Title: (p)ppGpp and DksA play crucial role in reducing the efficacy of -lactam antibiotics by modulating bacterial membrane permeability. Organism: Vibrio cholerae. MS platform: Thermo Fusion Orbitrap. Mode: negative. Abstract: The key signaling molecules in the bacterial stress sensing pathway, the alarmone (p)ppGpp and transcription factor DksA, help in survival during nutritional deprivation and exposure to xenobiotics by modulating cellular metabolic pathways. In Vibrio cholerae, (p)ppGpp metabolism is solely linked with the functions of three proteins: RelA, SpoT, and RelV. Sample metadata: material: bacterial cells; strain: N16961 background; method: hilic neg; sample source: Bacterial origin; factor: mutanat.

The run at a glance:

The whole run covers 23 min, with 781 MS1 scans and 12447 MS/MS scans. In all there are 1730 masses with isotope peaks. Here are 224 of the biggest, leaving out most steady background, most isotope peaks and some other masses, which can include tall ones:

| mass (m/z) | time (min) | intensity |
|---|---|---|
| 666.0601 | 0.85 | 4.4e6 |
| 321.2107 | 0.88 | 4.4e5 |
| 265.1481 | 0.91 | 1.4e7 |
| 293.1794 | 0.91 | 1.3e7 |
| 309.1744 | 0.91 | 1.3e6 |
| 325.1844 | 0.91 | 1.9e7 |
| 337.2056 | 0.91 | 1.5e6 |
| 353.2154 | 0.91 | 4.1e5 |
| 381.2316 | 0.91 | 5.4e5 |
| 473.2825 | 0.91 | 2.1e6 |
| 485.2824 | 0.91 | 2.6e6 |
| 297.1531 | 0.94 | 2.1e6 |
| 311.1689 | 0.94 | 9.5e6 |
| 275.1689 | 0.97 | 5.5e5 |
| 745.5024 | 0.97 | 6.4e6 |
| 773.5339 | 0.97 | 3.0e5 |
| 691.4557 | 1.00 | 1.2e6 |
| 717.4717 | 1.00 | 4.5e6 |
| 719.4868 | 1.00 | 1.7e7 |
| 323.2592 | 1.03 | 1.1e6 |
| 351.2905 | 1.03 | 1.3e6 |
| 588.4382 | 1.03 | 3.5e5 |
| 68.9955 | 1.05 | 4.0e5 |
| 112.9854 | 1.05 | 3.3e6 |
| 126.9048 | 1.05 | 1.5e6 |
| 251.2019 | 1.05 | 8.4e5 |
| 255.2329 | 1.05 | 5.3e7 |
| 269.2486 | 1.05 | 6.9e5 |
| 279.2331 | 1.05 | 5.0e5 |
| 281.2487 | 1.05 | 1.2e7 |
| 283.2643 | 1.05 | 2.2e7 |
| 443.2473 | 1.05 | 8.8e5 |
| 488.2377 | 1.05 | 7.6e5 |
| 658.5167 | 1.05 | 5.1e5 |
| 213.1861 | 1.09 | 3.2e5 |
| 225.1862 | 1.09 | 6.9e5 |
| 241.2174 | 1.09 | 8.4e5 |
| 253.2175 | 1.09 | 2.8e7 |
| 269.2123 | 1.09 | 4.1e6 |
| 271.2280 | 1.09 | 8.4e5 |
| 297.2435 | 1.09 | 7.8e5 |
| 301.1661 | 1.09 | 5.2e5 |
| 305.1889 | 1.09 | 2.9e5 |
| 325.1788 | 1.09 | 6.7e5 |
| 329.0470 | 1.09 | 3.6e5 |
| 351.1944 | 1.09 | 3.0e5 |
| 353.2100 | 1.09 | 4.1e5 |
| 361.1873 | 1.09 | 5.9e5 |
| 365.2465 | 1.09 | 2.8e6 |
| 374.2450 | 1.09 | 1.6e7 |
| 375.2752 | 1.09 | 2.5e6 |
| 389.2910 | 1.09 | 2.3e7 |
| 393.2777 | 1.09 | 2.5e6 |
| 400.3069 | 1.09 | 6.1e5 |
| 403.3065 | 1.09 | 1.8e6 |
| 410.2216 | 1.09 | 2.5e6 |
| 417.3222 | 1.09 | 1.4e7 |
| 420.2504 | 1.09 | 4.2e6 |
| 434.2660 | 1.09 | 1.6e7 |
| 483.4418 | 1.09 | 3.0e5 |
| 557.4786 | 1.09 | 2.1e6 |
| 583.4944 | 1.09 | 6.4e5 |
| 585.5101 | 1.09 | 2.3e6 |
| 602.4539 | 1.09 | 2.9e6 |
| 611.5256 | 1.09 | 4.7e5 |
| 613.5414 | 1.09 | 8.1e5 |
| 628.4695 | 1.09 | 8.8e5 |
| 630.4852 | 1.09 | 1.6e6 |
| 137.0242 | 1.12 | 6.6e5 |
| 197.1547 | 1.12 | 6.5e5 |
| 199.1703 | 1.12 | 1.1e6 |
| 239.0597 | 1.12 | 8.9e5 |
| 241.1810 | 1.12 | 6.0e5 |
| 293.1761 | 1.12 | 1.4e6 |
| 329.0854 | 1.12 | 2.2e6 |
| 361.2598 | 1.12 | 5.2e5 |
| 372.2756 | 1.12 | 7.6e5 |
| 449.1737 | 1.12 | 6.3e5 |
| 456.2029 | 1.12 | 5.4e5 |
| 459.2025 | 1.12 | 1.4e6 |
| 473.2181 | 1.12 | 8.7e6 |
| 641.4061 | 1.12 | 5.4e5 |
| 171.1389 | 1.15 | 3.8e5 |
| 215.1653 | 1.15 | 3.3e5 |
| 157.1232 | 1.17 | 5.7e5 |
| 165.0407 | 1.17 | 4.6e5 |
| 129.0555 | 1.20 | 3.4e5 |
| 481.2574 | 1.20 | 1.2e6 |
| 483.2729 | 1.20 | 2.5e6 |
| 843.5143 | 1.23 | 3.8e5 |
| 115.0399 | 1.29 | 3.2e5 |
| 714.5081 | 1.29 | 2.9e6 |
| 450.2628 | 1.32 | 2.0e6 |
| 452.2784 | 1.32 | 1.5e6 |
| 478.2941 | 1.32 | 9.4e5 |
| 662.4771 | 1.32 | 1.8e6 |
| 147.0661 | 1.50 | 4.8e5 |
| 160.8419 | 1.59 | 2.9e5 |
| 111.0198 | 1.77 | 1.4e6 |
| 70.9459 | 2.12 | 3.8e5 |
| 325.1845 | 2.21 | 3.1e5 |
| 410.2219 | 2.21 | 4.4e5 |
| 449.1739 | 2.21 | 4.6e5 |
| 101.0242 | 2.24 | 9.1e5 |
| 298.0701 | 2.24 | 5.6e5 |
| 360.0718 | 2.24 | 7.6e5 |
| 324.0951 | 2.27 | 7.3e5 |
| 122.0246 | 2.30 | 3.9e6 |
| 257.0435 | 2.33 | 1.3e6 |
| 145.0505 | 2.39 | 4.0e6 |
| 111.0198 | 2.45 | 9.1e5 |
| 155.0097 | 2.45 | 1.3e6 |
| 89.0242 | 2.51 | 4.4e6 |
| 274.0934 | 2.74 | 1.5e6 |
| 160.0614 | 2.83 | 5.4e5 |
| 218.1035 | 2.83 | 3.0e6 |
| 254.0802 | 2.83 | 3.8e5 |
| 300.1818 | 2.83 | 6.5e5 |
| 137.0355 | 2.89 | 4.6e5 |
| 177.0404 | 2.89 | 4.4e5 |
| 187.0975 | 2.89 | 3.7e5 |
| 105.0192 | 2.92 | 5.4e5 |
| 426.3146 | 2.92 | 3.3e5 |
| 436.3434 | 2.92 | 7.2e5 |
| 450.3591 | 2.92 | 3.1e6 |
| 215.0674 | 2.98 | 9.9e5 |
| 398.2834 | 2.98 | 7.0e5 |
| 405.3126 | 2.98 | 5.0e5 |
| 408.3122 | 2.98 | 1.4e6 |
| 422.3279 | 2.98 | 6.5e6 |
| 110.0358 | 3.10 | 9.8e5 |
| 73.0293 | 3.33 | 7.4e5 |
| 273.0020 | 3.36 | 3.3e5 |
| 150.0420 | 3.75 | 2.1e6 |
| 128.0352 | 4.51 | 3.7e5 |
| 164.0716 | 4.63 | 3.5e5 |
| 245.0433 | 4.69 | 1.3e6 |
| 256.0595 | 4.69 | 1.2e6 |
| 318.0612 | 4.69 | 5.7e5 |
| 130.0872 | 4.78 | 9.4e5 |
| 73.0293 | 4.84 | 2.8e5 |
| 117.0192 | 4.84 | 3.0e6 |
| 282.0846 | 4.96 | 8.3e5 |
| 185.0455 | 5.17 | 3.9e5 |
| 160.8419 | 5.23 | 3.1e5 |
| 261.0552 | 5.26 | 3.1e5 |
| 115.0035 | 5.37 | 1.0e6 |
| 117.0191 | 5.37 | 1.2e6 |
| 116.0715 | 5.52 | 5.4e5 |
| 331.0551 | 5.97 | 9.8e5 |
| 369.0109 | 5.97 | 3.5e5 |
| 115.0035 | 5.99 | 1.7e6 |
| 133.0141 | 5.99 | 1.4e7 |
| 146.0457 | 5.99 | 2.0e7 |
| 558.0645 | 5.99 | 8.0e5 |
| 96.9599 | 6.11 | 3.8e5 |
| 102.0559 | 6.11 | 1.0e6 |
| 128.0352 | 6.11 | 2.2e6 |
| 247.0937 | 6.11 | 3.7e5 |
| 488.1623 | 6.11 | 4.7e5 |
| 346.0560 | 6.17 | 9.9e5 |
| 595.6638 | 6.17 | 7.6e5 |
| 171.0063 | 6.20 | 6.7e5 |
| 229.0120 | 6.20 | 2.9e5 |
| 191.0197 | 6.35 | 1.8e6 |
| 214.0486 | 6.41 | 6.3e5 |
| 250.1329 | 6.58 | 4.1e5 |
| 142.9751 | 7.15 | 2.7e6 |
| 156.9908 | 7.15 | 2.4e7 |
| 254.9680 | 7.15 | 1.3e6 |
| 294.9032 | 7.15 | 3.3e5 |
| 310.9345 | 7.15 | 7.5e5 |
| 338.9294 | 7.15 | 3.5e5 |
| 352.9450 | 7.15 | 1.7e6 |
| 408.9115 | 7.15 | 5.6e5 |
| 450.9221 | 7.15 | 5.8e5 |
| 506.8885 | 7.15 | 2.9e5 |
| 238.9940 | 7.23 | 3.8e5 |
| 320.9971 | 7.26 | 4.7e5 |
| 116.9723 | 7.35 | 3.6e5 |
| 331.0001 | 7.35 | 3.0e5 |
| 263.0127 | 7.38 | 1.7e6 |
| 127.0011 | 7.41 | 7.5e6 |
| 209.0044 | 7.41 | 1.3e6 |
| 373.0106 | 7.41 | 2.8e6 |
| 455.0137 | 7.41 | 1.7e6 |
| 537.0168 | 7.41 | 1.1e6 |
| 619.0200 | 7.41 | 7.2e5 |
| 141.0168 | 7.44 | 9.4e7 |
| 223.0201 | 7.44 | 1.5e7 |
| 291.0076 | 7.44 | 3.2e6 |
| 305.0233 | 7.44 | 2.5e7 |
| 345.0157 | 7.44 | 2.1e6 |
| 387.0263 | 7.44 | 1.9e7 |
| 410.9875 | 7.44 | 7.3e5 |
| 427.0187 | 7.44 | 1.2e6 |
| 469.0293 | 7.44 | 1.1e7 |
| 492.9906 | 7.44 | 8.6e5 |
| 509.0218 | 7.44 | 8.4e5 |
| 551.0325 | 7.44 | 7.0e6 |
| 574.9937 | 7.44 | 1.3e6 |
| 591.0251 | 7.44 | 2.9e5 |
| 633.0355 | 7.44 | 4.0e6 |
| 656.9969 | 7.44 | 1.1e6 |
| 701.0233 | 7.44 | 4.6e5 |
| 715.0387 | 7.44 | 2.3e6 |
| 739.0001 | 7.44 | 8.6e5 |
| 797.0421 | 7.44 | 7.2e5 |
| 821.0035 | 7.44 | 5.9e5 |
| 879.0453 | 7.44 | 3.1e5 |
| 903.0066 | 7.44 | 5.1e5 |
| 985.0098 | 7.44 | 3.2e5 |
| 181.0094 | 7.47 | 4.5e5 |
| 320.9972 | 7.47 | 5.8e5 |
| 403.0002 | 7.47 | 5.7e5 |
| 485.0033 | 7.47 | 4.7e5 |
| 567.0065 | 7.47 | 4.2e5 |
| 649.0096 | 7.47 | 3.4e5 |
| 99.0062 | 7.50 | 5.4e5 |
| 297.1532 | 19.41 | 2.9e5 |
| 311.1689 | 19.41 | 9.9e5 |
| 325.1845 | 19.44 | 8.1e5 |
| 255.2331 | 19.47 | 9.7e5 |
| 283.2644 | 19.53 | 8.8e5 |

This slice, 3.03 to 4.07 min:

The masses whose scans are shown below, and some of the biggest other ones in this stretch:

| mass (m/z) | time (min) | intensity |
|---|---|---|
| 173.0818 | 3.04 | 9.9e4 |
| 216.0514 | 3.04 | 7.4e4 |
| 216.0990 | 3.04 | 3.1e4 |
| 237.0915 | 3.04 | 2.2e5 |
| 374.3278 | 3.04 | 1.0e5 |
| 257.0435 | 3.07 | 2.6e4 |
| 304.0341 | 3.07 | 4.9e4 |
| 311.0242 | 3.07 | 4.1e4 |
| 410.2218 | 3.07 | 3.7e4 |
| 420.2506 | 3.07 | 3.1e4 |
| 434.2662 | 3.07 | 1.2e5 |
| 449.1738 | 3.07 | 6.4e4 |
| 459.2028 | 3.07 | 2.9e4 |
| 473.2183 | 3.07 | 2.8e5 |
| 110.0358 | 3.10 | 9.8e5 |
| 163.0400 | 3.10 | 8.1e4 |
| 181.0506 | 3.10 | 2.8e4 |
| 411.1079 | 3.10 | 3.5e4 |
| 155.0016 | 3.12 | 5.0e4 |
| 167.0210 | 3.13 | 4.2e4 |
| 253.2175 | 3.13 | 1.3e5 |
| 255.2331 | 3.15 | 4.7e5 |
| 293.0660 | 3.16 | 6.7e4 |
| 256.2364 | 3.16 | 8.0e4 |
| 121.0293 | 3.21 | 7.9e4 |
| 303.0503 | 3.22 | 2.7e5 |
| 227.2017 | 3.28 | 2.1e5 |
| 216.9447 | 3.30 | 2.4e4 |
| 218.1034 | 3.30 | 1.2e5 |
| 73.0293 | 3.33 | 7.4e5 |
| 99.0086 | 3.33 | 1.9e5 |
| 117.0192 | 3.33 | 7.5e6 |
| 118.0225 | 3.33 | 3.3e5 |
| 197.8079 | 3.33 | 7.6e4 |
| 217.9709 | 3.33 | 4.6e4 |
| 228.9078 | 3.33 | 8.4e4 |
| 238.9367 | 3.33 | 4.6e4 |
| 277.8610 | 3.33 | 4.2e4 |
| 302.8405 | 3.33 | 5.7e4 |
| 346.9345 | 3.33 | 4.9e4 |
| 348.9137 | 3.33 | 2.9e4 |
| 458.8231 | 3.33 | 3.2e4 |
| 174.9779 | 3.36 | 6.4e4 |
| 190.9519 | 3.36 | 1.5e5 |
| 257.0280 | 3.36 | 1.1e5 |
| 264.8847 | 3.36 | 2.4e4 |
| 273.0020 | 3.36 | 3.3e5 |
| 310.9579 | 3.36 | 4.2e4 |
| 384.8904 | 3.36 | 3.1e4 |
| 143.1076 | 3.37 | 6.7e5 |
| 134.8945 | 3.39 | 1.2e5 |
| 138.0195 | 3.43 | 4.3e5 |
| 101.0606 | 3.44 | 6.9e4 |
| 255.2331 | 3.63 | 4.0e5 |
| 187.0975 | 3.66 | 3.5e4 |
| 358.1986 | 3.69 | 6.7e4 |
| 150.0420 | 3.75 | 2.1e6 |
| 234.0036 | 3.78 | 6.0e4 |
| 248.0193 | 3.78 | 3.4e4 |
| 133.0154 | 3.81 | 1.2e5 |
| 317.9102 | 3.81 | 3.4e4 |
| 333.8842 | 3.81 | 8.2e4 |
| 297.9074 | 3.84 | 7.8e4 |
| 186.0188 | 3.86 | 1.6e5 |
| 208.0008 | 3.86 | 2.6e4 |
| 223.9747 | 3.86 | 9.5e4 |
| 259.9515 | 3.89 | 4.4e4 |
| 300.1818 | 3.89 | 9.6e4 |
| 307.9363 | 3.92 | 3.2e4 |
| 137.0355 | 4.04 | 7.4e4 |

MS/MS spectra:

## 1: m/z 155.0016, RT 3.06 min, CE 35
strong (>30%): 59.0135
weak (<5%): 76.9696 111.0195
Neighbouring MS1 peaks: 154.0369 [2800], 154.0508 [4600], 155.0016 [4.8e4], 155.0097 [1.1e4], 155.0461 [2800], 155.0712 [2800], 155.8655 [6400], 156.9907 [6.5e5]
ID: Tentative composition C3H7O5S-. The call may need more than this one scan.
Fragment ions: 59.0135 = C2H3O2-
Chance of each structure for C3H8O5S [M-H]-: 45% LLQ, O=S(=O)(O)CC(O)CO | 3% 2,2-dihydroxypropane-1-sulfonic acid, CC(O)(O)CS(=O)(=O)O | 52% something else

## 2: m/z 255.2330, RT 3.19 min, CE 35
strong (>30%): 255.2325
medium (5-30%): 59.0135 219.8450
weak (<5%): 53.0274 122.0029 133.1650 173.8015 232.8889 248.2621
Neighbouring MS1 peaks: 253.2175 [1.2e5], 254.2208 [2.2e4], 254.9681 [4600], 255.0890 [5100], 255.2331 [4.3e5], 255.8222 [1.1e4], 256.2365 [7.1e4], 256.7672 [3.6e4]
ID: Ion formula C16H31O2-; adduct and structure open.
Fragment ions: 59.0135 = C2H3O2- | 255.2325 = C16H31O2- precursor

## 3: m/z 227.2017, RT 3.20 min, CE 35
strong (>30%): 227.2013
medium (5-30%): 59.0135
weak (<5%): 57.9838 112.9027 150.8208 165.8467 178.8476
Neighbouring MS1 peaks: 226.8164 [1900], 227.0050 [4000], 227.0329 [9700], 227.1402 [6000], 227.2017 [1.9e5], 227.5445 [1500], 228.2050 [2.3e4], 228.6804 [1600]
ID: Ion formula C14H27O2-; adduct and structure open.
Fragment ions: 59.0135 = C2H3O2- | 227.2013 = C14H27O2- precursor
Chance of each structure for C14H28O2 [M-H]-: 13% Dodecyl acetate, CCCCCCCCCCCCOC(C)=O | 87% something else

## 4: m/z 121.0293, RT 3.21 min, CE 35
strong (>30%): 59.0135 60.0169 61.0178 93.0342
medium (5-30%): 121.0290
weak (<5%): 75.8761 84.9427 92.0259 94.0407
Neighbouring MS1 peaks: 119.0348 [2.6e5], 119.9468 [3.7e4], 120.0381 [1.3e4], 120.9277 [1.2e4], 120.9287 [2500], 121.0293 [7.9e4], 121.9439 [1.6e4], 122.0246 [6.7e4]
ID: C7H5O2-; most likely C7H6O2 as [M-H]-. No structure assigned.

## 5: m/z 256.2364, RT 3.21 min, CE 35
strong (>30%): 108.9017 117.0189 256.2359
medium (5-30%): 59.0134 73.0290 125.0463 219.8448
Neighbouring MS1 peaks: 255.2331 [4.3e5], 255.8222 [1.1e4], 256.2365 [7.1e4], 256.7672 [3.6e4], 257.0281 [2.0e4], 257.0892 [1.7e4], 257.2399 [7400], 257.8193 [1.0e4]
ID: Ion formula C16H31O2-; adduct and structure open. The selected precursor is its M+1 isotope peak.

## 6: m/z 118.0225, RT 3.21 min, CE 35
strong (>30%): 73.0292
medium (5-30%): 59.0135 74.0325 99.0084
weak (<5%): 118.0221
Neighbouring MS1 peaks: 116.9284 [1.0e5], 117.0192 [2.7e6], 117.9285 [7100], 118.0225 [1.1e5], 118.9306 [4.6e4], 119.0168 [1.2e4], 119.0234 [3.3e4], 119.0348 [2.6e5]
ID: Tentative composition C4H5O4-. The selected precursor is its M+1 isotope peak.

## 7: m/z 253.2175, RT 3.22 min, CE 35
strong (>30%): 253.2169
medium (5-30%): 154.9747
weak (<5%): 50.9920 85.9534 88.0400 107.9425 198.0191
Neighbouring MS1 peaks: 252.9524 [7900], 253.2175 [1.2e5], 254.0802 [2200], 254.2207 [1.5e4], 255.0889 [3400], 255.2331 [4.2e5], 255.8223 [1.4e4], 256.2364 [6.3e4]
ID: Tentative composition C16H29O2-.

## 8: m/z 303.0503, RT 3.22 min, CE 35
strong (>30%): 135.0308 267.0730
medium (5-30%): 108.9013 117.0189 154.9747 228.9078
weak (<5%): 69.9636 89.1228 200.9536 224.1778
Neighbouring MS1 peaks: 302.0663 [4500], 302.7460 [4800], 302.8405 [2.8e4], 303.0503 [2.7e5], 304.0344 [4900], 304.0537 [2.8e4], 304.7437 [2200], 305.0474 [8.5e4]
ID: Tentatively Inosine, O=c1nc[nH]c2c1ncn2C1OC(CO)C(O)C1O or a related isomer (C10H12N4O5, [M+Cl]-).
Fragment ions: 117.0189 = C4H5O4- | 135.0308 = C5H3N4O- | 154.9747 = C3H4ClO5- | 267.0730 = C10H11N4O5-
Chance of each structure for C10H12N4O5 [M+Cl]-: 30% Inosine, O=c1nc[nH]c2c1ncn2C1OC(CO)C(O)C1O | 7% Allopurinol riboside, OCC1OC(n2ncc3c(O)ncnc32)C(O)C1O | 3% 2-(hydroxymethyl)-5-(7H-purin-6-yloxy)oxolane-3,4-diol, OCC1OC(Oc2ncnc3nc[nH]c23)C(O)C1O | 60% something else

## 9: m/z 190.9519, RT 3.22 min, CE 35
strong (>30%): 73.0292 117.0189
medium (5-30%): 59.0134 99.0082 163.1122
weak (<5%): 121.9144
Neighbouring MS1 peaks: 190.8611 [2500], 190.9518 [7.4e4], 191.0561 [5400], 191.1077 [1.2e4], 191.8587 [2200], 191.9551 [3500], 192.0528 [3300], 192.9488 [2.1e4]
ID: No formula scored well. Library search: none.

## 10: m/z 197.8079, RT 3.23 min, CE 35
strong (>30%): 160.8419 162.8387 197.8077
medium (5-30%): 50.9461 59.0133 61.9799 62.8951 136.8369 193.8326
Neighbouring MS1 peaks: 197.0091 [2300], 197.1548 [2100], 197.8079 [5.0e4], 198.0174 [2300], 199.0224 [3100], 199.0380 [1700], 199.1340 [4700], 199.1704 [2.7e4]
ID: Reads as inorganic or metal-containing ion.

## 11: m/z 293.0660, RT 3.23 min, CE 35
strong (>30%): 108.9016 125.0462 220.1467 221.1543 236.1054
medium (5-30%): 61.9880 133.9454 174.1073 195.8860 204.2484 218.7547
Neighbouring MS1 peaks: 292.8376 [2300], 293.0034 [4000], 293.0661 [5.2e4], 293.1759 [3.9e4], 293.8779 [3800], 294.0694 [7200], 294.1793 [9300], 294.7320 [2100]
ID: Ion formula C9H14ClN4O5-; adduct and structure open. Much of the strong signal is not assigned to this ion.

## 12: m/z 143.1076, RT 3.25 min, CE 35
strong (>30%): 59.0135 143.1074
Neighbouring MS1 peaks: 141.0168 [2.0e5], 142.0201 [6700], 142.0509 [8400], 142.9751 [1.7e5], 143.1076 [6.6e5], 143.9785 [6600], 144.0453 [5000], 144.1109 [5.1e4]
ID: C8H15O2-; most likely C8H16O2 as [M-H]-. No structure assigned.
Fragment ions: 59.0135 = C2H3O2- | 143.1074 = C8H15O2- precursor
Chance of each structure for C8H16O2 [M-H]-: 25% Hexyl acetate, CCCCCCOC(C)=O | 75% something else

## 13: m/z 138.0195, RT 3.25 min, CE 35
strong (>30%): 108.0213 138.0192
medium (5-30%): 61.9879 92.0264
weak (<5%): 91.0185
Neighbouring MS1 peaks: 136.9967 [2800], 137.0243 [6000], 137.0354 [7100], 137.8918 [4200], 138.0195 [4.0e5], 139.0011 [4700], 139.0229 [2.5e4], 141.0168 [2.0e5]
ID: Ion formula C6H4NO3-; adduct and structure open.

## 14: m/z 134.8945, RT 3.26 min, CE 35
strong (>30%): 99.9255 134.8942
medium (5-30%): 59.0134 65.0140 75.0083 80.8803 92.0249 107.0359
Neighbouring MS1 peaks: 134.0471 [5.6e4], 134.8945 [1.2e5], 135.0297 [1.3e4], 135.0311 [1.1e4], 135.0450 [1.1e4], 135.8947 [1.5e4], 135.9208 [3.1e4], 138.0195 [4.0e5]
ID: No formula scored well. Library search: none.

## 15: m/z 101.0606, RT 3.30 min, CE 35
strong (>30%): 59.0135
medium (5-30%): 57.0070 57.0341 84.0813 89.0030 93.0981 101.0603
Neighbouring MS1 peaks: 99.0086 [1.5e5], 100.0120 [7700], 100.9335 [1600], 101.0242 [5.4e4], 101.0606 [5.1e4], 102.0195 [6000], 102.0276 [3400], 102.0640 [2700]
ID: Ion formula C5H9O2-; adduct and structure open.
Fragment ions: 57.0341 = C3H5O- | 59.0135 = C2H3O2- | 101.0603 = C5H9O2- precursor

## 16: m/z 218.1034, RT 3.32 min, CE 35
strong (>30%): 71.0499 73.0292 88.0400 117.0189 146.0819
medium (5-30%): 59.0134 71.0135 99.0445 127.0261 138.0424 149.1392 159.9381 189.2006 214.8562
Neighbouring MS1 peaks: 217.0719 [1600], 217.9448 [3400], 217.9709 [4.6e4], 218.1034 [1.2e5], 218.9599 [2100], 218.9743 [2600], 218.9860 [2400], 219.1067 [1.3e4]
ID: Tentative: pantothenic acid (C9H17NO5, [M-H]-), CC(C)(CO)C(O)C(=O)NCCC(=O)O, or a close isomer. Belongs to Organooxygen compounds.
Fragment ions: 59.0134 = C2H3O2- | 71.0135 = C3H3O2- | 71.0499 = C4H7O- | 88.0400 = C3H6NO2- | 99.0445 = C5H7O2- | 146.0819 = C6H12NO3-

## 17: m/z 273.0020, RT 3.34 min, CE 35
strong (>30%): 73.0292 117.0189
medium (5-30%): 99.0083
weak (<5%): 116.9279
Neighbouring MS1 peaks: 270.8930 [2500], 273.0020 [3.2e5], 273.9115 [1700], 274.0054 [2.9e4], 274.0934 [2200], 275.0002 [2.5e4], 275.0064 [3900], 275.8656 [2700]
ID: Ranked ion formulas (unconfirmed): C6H10O10P-, score 0.83. The first would be C6H11O10P as [M-H]-. Assuming C6H10O10P-: fragments: 117.0189 C4H5O4-, 99.0083 C4H3O3-, 73.0292 C3H5O2-. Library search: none.

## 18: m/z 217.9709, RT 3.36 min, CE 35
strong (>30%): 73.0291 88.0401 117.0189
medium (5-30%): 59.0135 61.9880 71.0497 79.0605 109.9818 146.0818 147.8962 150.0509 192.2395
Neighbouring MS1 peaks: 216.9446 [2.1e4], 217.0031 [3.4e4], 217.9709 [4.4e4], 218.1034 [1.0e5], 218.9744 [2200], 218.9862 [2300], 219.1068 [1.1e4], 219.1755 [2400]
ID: No formula scored well. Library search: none. The spectrum may be mixed.

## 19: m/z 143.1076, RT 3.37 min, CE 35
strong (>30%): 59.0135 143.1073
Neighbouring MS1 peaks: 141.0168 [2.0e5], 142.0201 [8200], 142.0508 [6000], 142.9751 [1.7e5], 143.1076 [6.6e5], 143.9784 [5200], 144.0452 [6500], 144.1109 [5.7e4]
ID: Ion formula C8H15O2-; adduct and structure open.
Fragment ions: 59.0135 = C2H3O2- | 143.1073 = C8H15O2- precursor

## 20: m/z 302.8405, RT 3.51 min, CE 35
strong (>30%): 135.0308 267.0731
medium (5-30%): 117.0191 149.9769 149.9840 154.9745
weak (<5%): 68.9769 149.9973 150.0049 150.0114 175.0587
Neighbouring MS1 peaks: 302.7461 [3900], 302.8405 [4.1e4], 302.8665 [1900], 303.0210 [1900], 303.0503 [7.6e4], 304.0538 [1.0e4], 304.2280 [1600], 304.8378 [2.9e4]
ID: No formula scored well. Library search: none. The spectrum may be mixed.

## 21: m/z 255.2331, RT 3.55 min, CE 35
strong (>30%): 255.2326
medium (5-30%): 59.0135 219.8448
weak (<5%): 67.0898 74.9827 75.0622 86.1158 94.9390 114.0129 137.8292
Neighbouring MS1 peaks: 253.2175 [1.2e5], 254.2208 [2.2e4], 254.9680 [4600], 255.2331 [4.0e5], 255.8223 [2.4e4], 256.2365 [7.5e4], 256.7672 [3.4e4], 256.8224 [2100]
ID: Ion formula C16H31O2-; adduct and structure open.
Fragment ions: 59.0135 = C2H3O2- | 255.2326 = C16H31O2- precursor
Chance of each structure for C16H32O2 [M-H]-: 13% Tetradecyl acetate, CCCCCCCCCCCCCCOC(C)=O | 4% tetradecan-2-yl acetate, CCCCCCCCCCCCC(C)OC(C)=O | 3% tetradecan-6-yl acetate, CCCCCCCCC(CCCCC)OC(C)=O | 80% something else

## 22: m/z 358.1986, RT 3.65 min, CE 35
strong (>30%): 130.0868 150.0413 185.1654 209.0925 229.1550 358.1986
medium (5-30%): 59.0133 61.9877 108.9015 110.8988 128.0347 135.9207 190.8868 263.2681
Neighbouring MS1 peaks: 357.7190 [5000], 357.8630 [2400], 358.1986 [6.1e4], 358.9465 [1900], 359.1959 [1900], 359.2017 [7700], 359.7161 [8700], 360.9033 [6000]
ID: Ion formula C16H28N3O6-; adduct and structure open.
Fragment ions: 59.0133 = C2H3O2- | 128.0347 = C5H6NO3- | 130.0868 = C6H12NO2- | 150.0413 = C4H8NO5- | 185.1654 = C10H21N2O- | 209.0925 = C10H13N2O3- | 229.1550 = C11H21N2O3- | 358.1986 = C16H28N3O6- precursor

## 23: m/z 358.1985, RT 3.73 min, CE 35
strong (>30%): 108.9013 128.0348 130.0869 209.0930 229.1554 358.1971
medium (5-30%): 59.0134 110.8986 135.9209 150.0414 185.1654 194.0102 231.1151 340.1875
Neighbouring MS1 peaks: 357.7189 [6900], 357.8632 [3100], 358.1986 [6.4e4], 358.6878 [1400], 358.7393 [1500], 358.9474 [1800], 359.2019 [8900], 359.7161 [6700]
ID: C16H28N3O6-; most likely C16H29N3O6 as [M-H]-. No structure assigned.
Fragment ions: 59.0134 = C2H3O2- | 128.0348 = C5H6NO3- | 130.0869 = C6H12NO2- | 185.1654 = C10H21N2O- | 209.0930 = C10H13N2O3- | 229.1554 = C11H21N2O3- | 340.1875 = C16H26N3O5- | 358.1971 = C16H28N3O6- precursor
Chance of each structure for C16H29N3O6 [M-H]-: 7% Glu-Val-Leu, CC(C)CC(NC(=O)C(NC(=O)C(N)CCC(=O)O)C(C)C)C(=O)O | 6% Glu-Val-Ile, CCC(C)C(NC(=O)C(NC(=O)C(N)CCC(=O)O)C(C)C)C(=O)O | 87% something else

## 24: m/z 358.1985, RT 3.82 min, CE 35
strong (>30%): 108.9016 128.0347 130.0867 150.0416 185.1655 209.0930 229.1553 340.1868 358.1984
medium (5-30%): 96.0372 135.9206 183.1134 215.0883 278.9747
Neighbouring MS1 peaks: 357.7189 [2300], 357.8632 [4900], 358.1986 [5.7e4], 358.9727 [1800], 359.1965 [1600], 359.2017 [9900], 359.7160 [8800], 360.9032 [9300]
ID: Ion formula C16H28N3O6-; adduct and structure open. This scan alone may not settle the call.

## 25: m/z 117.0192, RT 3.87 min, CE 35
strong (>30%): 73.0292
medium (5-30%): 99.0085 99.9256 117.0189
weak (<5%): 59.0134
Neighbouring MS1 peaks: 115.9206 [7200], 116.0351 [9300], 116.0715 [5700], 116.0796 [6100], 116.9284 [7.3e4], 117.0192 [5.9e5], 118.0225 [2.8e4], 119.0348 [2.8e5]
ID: Ion formula C4H5O4-; adduct and structure open.
Fragment ions: 73.0292 = C3H5O2- | 99.0085 = C4H3O3- | 117.0189 = C4H5O4- precursor

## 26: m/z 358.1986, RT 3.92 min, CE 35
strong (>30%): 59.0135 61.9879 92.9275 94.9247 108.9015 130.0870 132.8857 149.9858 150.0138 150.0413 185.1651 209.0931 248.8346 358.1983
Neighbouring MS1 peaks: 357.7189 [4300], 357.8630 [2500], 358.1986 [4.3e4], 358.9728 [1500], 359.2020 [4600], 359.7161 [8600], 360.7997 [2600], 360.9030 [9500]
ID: Ion formula C16H28N3O6-; adduct and structure open. Likely class: Carboxylic acids and derivatives. This scan alone may not settle the call.
Fragment ions: 59.0135 = C2H3O2- | 130.0870 = C6H12NO2- | 150.0413 = C4H8NO5- | 185.1651 = C10H21N2O- | 209.0931 = C10H13N2O3- | 358.1983 = C16H28N3O6- precursor

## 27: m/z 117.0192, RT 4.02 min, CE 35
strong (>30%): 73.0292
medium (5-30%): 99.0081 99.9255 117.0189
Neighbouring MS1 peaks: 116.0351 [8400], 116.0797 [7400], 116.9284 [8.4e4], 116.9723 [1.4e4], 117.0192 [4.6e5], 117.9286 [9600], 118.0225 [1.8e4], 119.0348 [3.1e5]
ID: Likely Succinic acid, O=C(O)CCC(=O)O (C4H6O4, [M-H]-).
Fragment ions: 73.0292 = C3H5O2- | 99.0081 = C4H3O3- | 117.0189 = C4H5O4- precursor
Chance of each structure for C4H6O4 [M-H]-: 75% Succinic acid, O=C(O)CCC(=O)O | 25% something else

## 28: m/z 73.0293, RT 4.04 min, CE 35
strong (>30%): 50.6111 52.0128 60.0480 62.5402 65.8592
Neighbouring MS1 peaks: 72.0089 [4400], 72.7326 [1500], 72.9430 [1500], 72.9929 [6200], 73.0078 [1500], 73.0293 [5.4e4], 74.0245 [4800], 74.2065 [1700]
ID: Appears at about the same time as scan 27, which has this ion among its fragments, so it may be a piece broken off in the ion source. Without that clue: Tentative composition C3H5O2-. May be an in-source fragment. Much of the strong signal is not assigned to this ion.

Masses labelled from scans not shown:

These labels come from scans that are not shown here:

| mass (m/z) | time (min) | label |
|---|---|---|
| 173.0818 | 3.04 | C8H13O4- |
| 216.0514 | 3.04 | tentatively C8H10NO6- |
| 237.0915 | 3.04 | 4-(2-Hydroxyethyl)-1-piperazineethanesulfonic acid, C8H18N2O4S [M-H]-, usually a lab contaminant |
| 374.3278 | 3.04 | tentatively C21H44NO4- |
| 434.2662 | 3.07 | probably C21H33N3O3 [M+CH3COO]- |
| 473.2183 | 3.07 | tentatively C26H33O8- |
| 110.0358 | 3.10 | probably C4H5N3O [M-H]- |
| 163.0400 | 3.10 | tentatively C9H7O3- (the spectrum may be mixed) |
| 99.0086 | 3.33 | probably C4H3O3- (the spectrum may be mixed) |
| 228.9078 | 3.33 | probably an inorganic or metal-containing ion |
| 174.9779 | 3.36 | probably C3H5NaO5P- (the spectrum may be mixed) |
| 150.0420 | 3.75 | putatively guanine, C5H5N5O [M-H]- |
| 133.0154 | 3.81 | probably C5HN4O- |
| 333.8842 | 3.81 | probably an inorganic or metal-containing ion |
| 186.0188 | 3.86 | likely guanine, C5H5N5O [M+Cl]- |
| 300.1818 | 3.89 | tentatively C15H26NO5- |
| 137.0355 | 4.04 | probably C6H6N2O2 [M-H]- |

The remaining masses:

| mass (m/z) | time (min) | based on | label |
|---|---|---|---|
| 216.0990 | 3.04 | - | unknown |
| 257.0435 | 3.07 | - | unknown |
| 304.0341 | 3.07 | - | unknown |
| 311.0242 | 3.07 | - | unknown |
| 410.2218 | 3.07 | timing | probably [M+Cl]- of the molecule that gives 434.2662 (C21H33N3O3) |
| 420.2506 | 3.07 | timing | probably [M+HCOO]- of the molecule that gives 434.2662 (C21H33N3O3) |
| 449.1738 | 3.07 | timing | probably [M+Cl]- of the molecule that gives 473.2183 (tentatively C24H30O6) |
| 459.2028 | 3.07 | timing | probably [M+HCOO]- of the molecule that gives 473.2183 (tentatively C24H30O6) |
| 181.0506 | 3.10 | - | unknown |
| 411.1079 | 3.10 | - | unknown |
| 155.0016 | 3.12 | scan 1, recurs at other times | tentatively C3H7O5S- (perhaps background, or a peak's tail) |
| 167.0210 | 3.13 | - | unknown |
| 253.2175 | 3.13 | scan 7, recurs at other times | tentatively C16H29O2- (perhaps background, or a peak's tail) |
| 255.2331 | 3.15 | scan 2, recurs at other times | C16H31O2- (perhaps background, or a peak's tail) |
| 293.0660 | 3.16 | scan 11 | probably C9H14ClN4O5- (the spectrum may be mixed) |
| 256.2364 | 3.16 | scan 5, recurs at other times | perhaps an isotope peak of C16H31O2- (perhaps background, or a peak's tail) |
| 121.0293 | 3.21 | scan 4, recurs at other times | probably C7H6O2 [M-H]- (perhaps background, or a peak's tail) |
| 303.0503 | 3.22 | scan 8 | tentatively Inosine or an isomer, C10H12N4O5 [M+Cl]- |
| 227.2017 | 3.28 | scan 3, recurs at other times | C14H27O2- (perhaps background, or a peak's tail) |
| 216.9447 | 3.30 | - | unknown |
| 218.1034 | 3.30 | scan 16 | tentatively pantothenic acid or an isomer, C9H17NO5 [M-H]- |
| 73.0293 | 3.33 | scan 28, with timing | C3H5O2-, probably an in-source fragment of the molecule that gives 117.0192 (likely Succinic acid) |
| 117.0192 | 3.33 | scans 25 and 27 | likely Succinic acid, C4H6O4 [M-H]- |
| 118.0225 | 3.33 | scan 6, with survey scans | probably an isotope peak of 117.0192 |
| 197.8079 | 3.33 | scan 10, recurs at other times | probably an inorganic or metal-containing ion (perhaps background, or a peak's tail) |
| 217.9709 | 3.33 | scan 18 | unknown |
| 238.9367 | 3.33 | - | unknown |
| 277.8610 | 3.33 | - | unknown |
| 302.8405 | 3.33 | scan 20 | unknown |
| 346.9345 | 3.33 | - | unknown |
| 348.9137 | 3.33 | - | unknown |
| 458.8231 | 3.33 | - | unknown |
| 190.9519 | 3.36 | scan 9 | unknown |
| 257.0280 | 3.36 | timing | probably [2M+Na-2H]- of the molecule that gives 117.0192 (likely Succinic acid) |
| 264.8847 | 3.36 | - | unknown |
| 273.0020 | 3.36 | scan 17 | unknown |
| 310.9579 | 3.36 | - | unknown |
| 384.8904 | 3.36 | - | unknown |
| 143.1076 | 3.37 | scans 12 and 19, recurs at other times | probably C8H16O2 [M-H]- (perhaps background, or a peak's tail) |
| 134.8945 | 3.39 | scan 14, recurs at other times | unknown (perhaps background, or a peak's tail) |
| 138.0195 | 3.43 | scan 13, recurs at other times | probably C6H4NO3- (perhaps background, or a peak's tail) |
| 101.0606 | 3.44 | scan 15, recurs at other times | C5H9O2- (perhaps background, or a peak's tail) |
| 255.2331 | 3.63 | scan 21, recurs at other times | C16H31O2- (perhaps background, or a peak's tail) |
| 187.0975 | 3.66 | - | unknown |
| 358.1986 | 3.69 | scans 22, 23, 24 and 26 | probably C16H29N3O6 [M-H]- |
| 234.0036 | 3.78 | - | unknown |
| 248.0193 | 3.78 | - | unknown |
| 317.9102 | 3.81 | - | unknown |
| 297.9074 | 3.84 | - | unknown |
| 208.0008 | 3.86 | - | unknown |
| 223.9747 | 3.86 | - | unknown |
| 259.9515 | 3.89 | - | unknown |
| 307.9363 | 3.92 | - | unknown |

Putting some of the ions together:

- At 3.07 min, 3 masses probably come from one molecule, C21H33N3O3: 434.2662 [M+CH3COO]-, 420.2506 [M+HCOO]- and 410.2218 [M+Cl]-.
- At 3.07 min, 3 masses probably come from one molecule, C24H30O6: 473.2183 [M+CH3COO]-, 459.2028 [M+HCOO]- and 449.1738 [M+Cl]-.
- At 3.33 min, 3 masses probably come from one molecule, likely Succinic acid (C4H6O4): 117.0192 [M-H]-, 257.0280 [2M+Na-2H]- and 73.0293 fragment.